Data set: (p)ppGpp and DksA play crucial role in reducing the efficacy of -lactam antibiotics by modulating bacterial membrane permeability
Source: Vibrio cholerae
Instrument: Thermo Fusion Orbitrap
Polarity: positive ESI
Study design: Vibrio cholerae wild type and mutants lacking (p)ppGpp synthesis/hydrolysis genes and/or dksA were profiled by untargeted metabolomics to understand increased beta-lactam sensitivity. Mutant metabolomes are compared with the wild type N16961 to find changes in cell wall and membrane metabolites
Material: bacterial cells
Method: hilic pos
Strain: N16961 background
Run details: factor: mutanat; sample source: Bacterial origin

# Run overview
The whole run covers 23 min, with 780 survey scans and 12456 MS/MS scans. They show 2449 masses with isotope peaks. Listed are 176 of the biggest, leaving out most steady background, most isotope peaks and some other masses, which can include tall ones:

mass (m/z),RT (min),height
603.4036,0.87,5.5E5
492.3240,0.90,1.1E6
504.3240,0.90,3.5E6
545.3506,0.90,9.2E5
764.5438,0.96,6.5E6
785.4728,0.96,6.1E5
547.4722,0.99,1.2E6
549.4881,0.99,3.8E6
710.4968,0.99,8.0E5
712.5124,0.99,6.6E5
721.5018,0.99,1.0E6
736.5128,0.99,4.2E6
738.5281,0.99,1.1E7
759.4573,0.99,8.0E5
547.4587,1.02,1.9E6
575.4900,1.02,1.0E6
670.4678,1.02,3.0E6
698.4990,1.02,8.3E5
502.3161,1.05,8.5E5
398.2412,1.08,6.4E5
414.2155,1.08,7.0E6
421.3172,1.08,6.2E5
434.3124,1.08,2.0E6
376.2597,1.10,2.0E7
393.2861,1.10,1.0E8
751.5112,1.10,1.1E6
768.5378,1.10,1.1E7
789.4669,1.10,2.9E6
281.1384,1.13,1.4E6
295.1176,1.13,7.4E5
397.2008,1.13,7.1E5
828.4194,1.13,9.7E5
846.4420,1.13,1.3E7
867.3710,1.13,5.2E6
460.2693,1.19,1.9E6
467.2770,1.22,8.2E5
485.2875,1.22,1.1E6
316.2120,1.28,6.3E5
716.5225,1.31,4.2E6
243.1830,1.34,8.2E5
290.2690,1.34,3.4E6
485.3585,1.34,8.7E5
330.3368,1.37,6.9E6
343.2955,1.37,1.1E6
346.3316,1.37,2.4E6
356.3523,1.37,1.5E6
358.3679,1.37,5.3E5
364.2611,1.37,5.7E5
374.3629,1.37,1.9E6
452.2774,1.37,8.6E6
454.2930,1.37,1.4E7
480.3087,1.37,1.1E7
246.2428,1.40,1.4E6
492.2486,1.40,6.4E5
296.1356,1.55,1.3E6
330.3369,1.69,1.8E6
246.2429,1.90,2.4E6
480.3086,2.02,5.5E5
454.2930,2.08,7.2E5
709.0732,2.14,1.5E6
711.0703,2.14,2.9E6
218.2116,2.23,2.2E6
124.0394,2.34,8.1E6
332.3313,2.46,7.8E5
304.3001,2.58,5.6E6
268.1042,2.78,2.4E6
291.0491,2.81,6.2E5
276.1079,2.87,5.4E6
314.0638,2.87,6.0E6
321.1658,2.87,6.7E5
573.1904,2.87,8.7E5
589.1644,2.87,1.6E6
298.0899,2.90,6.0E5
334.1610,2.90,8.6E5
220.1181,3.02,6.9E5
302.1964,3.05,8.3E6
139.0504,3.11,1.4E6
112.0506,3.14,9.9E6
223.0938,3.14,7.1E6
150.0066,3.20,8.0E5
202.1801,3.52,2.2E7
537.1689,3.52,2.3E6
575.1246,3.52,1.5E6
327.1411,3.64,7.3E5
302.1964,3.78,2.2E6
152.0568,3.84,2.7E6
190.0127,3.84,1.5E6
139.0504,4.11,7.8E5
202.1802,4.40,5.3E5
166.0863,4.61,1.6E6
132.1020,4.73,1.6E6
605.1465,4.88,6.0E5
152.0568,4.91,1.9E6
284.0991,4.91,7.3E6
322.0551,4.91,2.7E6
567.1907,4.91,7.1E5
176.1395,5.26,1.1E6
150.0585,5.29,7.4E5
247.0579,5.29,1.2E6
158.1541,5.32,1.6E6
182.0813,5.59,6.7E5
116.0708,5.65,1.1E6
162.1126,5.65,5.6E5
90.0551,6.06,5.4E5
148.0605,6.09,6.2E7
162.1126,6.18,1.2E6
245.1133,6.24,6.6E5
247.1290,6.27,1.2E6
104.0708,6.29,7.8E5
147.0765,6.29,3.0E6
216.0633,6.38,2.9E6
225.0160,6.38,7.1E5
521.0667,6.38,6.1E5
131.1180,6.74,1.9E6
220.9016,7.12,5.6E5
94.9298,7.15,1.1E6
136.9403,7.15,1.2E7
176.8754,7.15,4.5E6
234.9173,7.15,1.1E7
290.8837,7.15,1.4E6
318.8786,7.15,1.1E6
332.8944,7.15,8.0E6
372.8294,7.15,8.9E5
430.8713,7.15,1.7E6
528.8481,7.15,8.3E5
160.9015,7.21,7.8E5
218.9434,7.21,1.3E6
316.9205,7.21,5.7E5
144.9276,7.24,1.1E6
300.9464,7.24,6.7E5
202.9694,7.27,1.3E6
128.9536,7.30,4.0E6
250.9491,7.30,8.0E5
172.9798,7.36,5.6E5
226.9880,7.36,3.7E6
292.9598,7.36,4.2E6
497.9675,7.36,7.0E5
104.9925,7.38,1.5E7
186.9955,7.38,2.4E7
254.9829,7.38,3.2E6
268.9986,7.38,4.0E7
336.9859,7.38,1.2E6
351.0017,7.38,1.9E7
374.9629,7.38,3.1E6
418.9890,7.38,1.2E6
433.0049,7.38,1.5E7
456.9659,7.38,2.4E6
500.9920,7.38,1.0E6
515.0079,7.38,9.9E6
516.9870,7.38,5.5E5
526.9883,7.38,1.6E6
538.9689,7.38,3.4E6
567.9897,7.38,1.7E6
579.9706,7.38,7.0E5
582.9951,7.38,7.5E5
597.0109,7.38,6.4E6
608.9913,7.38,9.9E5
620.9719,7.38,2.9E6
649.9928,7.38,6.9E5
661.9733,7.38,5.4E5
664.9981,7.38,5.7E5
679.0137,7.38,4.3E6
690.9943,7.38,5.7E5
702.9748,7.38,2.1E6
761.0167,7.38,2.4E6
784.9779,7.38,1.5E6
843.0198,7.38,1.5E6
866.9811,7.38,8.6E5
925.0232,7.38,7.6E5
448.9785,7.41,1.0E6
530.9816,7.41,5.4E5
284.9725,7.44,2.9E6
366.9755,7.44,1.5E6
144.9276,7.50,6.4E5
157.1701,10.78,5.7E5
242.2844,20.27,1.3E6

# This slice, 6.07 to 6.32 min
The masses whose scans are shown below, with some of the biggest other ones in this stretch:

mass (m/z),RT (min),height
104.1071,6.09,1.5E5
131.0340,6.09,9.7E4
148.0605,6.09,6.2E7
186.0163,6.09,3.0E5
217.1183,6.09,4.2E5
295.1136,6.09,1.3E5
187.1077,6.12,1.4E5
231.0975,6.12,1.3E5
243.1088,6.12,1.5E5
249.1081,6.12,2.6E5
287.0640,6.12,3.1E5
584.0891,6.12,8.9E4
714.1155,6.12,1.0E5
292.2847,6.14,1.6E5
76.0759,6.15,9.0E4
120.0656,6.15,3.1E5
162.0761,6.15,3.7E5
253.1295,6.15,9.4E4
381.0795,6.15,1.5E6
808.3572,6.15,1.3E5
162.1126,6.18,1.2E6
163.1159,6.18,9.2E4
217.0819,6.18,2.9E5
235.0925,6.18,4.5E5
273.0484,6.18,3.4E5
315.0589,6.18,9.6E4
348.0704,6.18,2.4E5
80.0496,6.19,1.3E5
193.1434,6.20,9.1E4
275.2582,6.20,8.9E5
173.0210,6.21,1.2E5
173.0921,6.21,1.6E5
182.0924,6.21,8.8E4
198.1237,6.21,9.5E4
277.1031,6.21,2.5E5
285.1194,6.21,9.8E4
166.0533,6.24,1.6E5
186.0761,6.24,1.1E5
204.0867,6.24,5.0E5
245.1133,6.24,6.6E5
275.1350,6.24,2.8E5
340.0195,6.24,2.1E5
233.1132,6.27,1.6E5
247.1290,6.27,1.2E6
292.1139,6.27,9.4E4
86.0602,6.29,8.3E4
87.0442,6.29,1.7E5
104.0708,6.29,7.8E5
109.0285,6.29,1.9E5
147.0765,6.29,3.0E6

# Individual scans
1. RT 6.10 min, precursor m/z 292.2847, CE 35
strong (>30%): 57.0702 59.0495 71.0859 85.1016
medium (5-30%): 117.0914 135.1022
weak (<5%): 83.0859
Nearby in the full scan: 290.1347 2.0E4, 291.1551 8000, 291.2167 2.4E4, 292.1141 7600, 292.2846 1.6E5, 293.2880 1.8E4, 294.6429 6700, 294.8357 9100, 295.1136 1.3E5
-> Ion C16H38NO3+, likely [M+NH4]+ of C16H34O3; structure open.
Assigned peaks:
  135.1022 C6H15O3+
  117.0914 C6H13O2+
  85.1016 C6H13+
  83.0859 C6H11+
  71.0859 C5H11+
  59.0495 C3H7O+
  57.0702 C4H9+

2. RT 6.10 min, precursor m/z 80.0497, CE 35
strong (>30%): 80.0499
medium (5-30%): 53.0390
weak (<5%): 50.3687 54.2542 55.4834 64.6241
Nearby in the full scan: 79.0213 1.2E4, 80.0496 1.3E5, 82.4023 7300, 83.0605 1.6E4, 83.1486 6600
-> Composition C5H6N+; not identified further. This scan alone may not settle the call.
Assigned peaks:
  80.0499 C5H6N+ (precursor)
  53.0390 C4H5+

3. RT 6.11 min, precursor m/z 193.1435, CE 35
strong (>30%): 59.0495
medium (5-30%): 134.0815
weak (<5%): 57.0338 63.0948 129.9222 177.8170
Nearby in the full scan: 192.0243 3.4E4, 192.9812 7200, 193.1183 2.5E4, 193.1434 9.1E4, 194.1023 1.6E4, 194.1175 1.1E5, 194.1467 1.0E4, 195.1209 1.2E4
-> Ion C9H21O4+, likely [M+H]+ of C9H20O4; structure open. Class: Organooxygen compounds.
Assigned peaks:
  59.0495 C3H7O+
  57.0338 C3H5O+
Chance of each structure for C9H20O4 [M+H]+:
  2-[2-(2-hydroxypropoxy)propoxy]propan-1-ol, CC(O)COC(C)COC(C)CO: 0.15
  3-[3-(3-hydroxypropoxy)propoxy]propan-1-ol, OCCCOCCCOCCCO: 0.07
  1-[2-(2-hydroxypropoxy)propoxy]propan-2-ol, CC(O)COCC(C)OCC(C)O: 0.04
  none of these: 0.74

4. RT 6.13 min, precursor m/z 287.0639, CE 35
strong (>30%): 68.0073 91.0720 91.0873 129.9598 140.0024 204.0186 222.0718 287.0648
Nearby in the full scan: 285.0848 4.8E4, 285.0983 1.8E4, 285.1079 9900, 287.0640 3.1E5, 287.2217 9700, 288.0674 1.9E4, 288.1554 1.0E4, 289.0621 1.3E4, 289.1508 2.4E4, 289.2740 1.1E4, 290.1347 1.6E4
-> Composition C9H16KN2O6+; not identified further. This ion alone may not settle the call.

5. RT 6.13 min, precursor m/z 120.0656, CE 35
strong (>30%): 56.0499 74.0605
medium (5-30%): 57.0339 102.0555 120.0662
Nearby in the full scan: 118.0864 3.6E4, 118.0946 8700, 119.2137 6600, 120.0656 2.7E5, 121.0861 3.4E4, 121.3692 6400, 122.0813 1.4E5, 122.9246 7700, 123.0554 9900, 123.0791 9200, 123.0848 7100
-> Ion C4H10NO3+, likely [M+H]+ of C4H9NO3; structure open. Class: Carboxylic acids and derivatives.
Assigned peaks:
  120.0662 C4H10NO3+ (precursor)
  102.0555 C4H8NO2+
  74.0605 C3H8NO+
  57.0339 C3H5O+
  56.0499 C3H6N+
Chance of each structure for C4H9NO3 [M+H]+:
  threonine, CC(O)C(N)C(=O)O: 0.16
  none of these: 0.84

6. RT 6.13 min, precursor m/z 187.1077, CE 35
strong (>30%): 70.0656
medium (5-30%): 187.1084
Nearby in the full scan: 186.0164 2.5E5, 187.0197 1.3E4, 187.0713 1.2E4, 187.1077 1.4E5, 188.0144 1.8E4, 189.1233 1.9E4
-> Tentatively Alanyl-proline, CC(N)C(=O)N1CCCC1C(=O)O or a related isomer (C8H14N2O3, [M+H]+). Class: Carboxylic acids and derivatives.
Assigned peaks:
  187.1084 C8H15N2O3+ (precursor)
  70.0656 C4H8N+

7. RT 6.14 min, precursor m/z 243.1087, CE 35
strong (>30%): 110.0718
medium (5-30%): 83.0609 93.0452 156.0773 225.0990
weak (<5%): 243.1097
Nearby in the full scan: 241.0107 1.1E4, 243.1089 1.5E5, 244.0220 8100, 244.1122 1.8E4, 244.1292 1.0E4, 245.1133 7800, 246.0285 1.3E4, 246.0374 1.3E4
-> Composition C9H15N4O4+; not identified further. Class: Carboxylic acids and derivatives.
Assigned peaks:
  243.1097 C9H15N4O4+ (precursor)
  225.0990 C9H13N4O3+
  156.0773 C6H10N3O2+
  110.0718 C5H8N3+
  93.0452 C5H5N2+
  83.0609 C4H7N2+

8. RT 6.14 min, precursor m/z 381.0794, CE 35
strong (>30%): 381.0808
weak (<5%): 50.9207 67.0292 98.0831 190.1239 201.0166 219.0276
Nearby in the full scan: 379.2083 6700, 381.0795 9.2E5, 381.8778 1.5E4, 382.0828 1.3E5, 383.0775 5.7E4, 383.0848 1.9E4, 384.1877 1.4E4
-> Ion formula probably C15H18NaO10+.
Assigned peaks:
  381.0808 C15H18NaO10+ (precursor)
  219.0276 C9H8NaO5+
  201.0166 C9H6NaO4+
Chance of each structure for C15H18O10 [M+Na]+:
  CC(=O)OC1OC(CC=C=O)(OC(C)=O)C(OC(C)=O)C1OC(C)=O: 0.11
  none of these: 0.89

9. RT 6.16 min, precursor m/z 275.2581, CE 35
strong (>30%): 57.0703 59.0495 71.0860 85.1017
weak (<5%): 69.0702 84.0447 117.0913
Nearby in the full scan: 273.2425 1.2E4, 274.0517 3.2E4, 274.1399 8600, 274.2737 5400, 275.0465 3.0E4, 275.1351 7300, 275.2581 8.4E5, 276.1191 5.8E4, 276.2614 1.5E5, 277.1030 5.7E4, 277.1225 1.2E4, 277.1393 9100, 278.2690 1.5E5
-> Ion C16H35O3+, likely [M+H]+ of C16H34O3; structure open.
Assigned peaks:
  117.0913 C6H13O2+
  85.1017 C6H13+
  71.0860 C5H11+
  69.0702 C5H9+
  59.0495 C3H7O+
  57.0703 C4H9+
Chance of each structure for C16H34O3 [M+H]+:
  1-(1-decoxypropan-2-yloxy)propan-2-ol, CCCCCCCCCCOCC(C)OCC(C)O: 0.11
  CC(C)CCCC(C)CCOCC(C)OCC(C)O (in silico): 0.08
  none of these: 0.81

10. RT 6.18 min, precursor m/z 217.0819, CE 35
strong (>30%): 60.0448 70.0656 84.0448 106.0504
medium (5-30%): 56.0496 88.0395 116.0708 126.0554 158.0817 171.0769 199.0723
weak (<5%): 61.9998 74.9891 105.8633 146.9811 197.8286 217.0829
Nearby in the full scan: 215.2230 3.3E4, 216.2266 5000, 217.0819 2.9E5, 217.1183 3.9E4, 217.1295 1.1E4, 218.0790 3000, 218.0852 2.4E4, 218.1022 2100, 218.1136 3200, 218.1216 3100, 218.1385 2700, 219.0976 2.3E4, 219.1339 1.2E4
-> Composition C8H13N2O5+; not identified further. Class: Carboxylic acids and derivatives.
Assigned peaks:
  217.0829 C8H13N2O5+ (precursor)
  199.0723 C8H11N2O4+
  171.0769 C7H11N2O3+
  158.0817 C7H12NO3+
  126.0554 C6H8NO2+
  116.0708 C5H10NO2+
  106.0504 C3H8NO3+
  88.0395 C3H6NO2+
  84.0448 C4H6NO+
  70.0656 C4H8N+
  60.0448 C2H6NO+
  56.0496 C3H6N+

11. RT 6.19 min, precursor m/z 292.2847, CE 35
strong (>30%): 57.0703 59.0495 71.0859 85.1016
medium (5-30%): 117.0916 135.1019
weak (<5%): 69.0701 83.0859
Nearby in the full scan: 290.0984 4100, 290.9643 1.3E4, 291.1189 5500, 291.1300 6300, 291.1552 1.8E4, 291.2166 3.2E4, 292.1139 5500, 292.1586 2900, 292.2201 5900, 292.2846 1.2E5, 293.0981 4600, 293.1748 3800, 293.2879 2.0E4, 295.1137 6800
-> Ion C16H38NO3+, likely [M+NH4]+ of C16H34O3; structure open.
Assigned peaks:
  135.1019 C6H15O3+
  117.0916 C6H13O2+
  85.1016 C6H13+
  71.0859 C5H11+
  59.0495 C3H7O+
  57.0703 C4H9+

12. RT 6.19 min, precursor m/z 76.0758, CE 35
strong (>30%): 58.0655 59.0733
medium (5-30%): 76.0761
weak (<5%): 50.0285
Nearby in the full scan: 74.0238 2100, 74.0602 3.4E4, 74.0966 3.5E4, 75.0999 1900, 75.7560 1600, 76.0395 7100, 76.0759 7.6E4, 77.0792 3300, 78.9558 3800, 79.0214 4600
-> Tentatively Trimethylamine N-oxide, C[N+](C)(C)[O-] (C3H9NO, [M+H]+). Class: Organonitrogen compounds.
Assigned peaks:
  76.0761 C3H10NO+ (precursor)
  58.0655 C3H8N+
Chance of each structure for C3H9NO [M+H]+:
  Trimethylamine N-oxide, C[N+](C)(C)[O-]: 0.51
  none of these: 0.49

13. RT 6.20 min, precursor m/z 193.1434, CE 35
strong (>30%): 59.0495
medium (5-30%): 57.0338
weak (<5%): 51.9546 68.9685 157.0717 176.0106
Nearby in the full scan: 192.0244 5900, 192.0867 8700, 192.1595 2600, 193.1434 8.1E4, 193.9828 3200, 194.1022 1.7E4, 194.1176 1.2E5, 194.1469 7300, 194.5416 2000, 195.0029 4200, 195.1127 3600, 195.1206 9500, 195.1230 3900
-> Composition C9H21O4+; not identified further.
Assigned peaks:
  59.0495 C3H7O+
  57.0338 C3H5O+
Chance of each structure for C9H20O4 [M+H]+:
  2-[2-(2-hydroxypropoxy)propoxy]propan-1-ol, CC(O)COC(C)COC(C)CO: 0.26
  CC(CO)OCCCOCCCO (in silico): 0.04
  none of these: 0.70

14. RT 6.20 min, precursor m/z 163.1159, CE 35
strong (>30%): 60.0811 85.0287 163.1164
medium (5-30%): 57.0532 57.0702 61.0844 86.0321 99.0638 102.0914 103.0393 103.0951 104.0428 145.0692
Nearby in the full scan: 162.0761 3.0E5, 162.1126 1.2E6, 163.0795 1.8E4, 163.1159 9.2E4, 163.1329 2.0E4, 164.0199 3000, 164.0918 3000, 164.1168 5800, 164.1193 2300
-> Composition C7H16NO3+; not identified further. The selected precursor is its M+1 isotope peak.

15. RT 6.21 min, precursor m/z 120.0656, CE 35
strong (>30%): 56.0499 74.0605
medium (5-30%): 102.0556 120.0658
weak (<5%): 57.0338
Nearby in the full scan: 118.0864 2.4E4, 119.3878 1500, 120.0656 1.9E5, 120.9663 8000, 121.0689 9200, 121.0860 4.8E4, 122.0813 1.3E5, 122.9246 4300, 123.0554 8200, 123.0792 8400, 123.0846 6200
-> Composition C4H10NO3+; not identified further. Class: Carboxylic acids and derivatives.
Assigned peaks:
  120.0658 C4H10NO3+ (precursor)
  102.0556 C4H8NO2+
  74.0605 C3H8NO+
  57.0338 C3H5O+
  56.0499 C3H6N+

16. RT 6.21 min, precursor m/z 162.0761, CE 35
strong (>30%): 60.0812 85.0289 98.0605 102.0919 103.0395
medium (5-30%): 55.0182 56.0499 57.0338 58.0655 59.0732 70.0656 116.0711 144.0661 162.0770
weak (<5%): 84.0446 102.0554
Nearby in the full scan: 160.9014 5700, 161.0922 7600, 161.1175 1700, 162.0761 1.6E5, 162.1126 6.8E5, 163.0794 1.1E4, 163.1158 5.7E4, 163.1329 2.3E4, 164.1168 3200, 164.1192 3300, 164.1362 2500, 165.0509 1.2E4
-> Composition C6H12NO4+; not identified further.
Assigned peaks:
  162.0770 C6H12NO4+ (precursor)
  144.0661 C6H10NO3+
  116.0711 C5H10NO2+
  103.0395 C4H7O3+
  98.0605 C5H8NO+
  85.0289 C4H5O2+
  70.0656 C4H8N+
  60.0812 C3H10N+
  58.0655 C3H8N+
  57.0338 C3H5O+
  56.0499 C3H6N+
  55.0182 C3H3O+
Chance of each structure for C6H11NO4 [M+H]+:
  3-aminoadipic acid, NC(CCC(=O)O)CC(=O)O: 0.05
  Aminoadipate, NC(CCCC(=O)O)C(=O)O: 0.04
  6-amino-4-hydroxy-6-oxohexanoic acid, NC(=O)CC(O)CCC(=O)O: 0.04
  none of these: 0.87

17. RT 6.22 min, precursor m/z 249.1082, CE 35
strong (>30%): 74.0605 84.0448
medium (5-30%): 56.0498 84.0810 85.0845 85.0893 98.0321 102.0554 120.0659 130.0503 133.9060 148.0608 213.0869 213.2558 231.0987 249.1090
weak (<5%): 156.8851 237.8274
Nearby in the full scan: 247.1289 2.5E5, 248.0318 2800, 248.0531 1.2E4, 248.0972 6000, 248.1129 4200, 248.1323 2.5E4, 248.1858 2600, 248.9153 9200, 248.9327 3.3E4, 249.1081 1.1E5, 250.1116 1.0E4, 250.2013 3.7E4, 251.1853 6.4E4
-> Tentatively Thr-Glu, CC(O)C(N)C(=O)NC(CCC(=O)O)C(=O)O or a related isomer (C9H16N2O6, [M+H]+). Class: Carboxylic acids and derivatives.
Assigned peaks:
  249.1090 C9H17N2O6+ (precursor)
  231.0987 C9H15N2O5+
  213.0869 C9H13N2O4+
  148.0608 C5H10NO4+
  130.0503 C5H8NO3+
  120.0659 C4H10NO3+
  102.0554 C4H8NO2+
  84.0810 C5H10N+
  84.0448 C4H6NO+
  74.0605 C3H8NO+
  56.0498 C3H6N+

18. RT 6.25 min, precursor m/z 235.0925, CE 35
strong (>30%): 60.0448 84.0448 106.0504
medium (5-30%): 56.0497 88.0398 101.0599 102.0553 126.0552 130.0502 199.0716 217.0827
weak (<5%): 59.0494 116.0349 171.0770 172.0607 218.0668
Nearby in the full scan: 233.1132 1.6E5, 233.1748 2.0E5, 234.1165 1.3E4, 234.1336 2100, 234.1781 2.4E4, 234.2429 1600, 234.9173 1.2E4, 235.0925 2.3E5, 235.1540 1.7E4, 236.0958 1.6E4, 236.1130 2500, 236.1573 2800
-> Tentatively H-glu-ser-oh, NC(CCC(=O)O)C(=O)NC(CO)C(=O)O or a related isomer (C8H14N2O6, [M+H]+). Class: Carboxylic acids and derivatives.
Assigned peaks:
  217.0827 C8H13N2O5+
  199.0716 C8H11N2O4+
  172.0607 C7H10NO4+
  130.0502 C5H8NO3+
  126.0552 C6H8NO2+
  106.0504 C3H8NO3+
  102.0553 C4H8NO2+
  101.0599 C5H9O2+
  88.0398 C3H6NO2+
  84.0448 C4H6NO+
  60.0448 C2H6NO+
  56.0497 C3H6N+

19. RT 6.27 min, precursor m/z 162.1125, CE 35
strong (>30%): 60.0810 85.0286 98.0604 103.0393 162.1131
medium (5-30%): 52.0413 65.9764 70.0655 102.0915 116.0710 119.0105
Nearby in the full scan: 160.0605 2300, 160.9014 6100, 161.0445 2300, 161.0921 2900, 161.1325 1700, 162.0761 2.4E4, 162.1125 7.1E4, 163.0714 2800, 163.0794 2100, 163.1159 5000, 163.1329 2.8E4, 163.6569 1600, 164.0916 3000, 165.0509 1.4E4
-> Composition C7H16NO3+; not identified further. Class: Organonitrogen compounds.
Assigned peaks:
  162.1131 C7H16NO3+ (precursor)
  116.0710 C5H10NO2+
  103.0393 C4H7O3+
  102.0915 C5H12NO+
  98.0604 C5H8NO+
  85.0286 C4H5O2+
  70.0655 C4H8N+
  60.0810 C3H10N+

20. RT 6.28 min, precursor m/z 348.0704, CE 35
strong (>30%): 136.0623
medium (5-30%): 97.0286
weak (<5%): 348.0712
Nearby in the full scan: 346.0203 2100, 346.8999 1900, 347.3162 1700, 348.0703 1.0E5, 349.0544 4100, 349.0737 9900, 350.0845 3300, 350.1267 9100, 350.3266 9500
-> Tentatively adenosine 5'-monophosphate, Nc1ncnc2c1ncn2C1OC(COP(=O)(O)O)C(O)C1O (C10H14N5O7P, [M+H]+).
Assigned peaks:
  348.0712 C10H15N5O7P+ (precursor)
  136.0623 C5H6N5+
  97.0286 C5H5O2+
Chance of each structure for C10H14N5O7P [M+H]+:
  adenosine 5'-monophosphate, Nc1ncnc2c1ncn2C1OC(COP(=O)(O)O)C(O)C1O: 0.61
  2'-Adenylic acid, Nc1ncnc2c1ncn2C1OC(CO)C(O)C1OP(=O)(O)O: 0.06
  none of these: 0.33

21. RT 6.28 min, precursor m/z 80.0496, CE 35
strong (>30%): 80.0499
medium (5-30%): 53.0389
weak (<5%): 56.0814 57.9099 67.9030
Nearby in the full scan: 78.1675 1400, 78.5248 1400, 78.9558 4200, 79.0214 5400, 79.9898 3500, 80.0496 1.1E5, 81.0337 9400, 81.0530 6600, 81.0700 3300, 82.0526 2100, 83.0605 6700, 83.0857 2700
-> Composition C5H6N+; not identified further.
Assigned peaks:
  80.0499 C5H6N+ (precursor)
  53.0389 C4H5+

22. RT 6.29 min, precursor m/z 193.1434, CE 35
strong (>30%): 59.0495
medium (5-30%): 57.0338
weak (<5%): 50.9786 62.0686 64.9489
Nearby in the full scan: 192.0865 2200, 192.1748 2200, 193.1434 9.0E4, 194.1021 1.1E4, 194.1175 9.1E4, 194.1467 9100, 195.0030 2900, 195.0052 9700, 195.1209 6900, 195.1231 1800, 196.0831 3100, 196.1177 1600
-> Ion C9H21O4+, likely [M+H]+ of C9H20O4; structure open.
Assigned peaks:
  59.0495 C3H7O+
  57.0338 C3H5O+

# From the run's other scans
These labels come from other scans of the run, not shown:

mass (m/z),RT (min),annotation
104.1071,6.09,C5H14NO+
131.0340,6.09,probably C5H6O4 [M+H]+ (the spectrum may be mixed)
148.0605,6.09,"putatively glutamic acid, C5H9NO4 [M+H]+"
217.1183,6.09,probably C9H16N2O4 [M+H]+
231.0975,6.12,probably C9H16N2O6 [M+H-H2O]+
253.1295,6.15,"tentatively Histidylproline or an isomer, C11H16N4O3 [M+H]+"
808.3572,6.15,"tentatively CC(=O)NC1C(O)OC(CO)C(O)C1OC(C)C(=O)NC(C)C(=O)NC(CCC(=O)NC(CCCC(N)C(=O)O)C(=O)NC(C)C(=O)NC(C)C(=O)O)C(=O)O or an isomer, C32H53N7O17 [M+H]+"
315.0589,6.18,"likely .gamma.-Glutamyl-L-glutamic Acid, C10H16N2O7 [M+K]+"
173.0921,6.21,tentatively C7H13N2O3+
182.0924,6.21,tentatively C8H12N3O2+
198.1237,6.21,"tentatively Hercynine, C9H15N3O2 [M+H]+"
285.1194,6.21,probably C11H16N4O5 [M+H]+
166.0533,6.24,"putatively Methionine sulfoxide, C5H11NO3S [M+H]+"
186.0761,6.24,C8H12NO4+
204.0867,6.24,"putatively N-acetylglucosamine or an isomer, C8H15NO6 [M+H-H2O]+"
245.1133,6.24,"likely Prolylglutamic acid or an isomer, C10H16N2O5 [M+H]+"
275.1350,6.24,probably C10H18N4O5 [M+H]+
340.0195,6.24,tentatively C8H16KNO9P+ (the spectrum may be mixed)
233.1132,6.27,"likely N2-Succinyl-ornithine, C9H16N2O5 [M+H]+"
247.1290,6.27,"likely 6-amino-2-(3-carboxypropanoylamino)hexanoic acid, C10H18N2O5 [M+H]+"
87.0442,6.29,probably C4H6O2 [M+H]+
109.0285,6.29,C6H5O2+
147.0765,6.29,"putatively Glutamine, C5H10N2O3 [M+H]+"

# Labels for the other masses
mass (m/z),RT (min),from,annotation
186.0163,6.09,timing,probably [M+K]+ of the molecule that gives 148.0605 (putatively glutamic acid)
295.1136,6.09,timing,probably [2M+H]+ of the molecule that gives 148.0605 (putatively glutamic acid)
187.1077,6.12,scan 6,"tentatively Alanyl-proline or an isomer, C8H14N2O3 [M+H]+"
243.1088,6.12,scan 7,C9H15N4O4+
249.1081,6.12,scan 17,"tentatively Thr-Glu or an isomer, C9H16N2O6 [M+H]+"
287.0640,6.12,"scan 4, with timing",probably [M+K]+ of the molecule that gives 249.1081 (tentatively Thr-Glu or an isomer)
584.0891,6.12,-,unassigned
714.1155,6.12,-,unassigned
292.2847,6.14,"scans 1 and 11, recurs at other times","probably C16H34O3 [M+NH4]+ (perhaps background, or a peak's tail)"
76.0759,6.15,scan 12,"tentatively Trimethylamine N-oxide, C3H9NO [M+H]+"
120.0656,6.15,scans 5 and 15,probably C4H9NO3 [M+H]+
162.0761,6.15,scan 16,C6H12NO4+
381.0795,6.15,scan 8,tentatively C15H18NaO10+
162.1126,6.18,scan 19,C7H16NO3+
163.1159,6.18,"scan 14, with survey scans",probably an isotope peak of 162.1126
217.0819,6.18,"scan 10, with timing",probably [M+H-H2O]+ of the molecule that gives 235.0925 (tentatively H-glu-ser-oh or an isomer)
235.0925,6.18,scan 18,"tentatively H-glu-ser-oh or an isomer, C8H14N2O6 [M+H]+"
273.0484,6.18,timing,probably [M+K]+ of the molecule that gives 235.0925 (tentatively H-glu-ser-oh or an isomer)
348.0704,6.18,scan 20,"tentatively adenosine 5'-monophosphate, C10H14N5O7P [M+H]+"
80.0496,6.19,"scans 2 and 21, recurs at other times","probably C5H6N+ (perhaps background, or a peak's tail)"
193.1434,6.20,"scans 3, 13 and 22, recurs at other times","probably C9H20O4 [M+H]+ (perhaps background, or a peak's tail)"
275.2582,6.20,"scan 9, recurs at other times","probably C16H34O3 [M+H]+ (perhaps background, or a peak's tail)"
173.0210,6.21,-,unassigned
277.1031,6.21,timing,probably [M+H]+ of the molecule that gives 315.0589 (likely .gamma.-Glutamyl-L-glutamic Acid)
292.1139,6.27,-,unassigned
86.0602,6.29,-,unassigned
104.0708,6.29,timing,probably [M+NH4]+ of the molecule that gives 87.0442 (C4H6O2)

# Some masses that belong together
- At 6.09 min, 3 masses probably come from one molecule, putatively glutamic acid (C5H9NO4): 148.0605 [M+H]+, 186.0163 [M+K]+ and 295.1136 [2M+H]+.
- At 6.12 min, 2 masses probably come from one molecule, tentatively Thr-Glu or an isomer (C9H16N2O6): 249.1081 [M+H]+ and 287.0640 [M+K]+.
- At 6.18 min, 2 masses probably come from one molecule, likely .gamma.-Glutamyl-L-glutamic Acid (C10H16N2O7): 315.0589 [M+K]+ and 277.1031 [M+H]+.
- At 6.18 min, 3 masses probably come from one molecule, tentatively H-glu-ser-oh or an isomer (C8H14N2O6): 235.0925 [M+H]+, 273.0484 [M+K]+ and 217.0819 [M+H-H2O]+.
- At 6.29 min, 2 masses probably come from one molecule, C4H6O2: 87.0442 [M+H]+ and 104.0708 [M+NH4]+.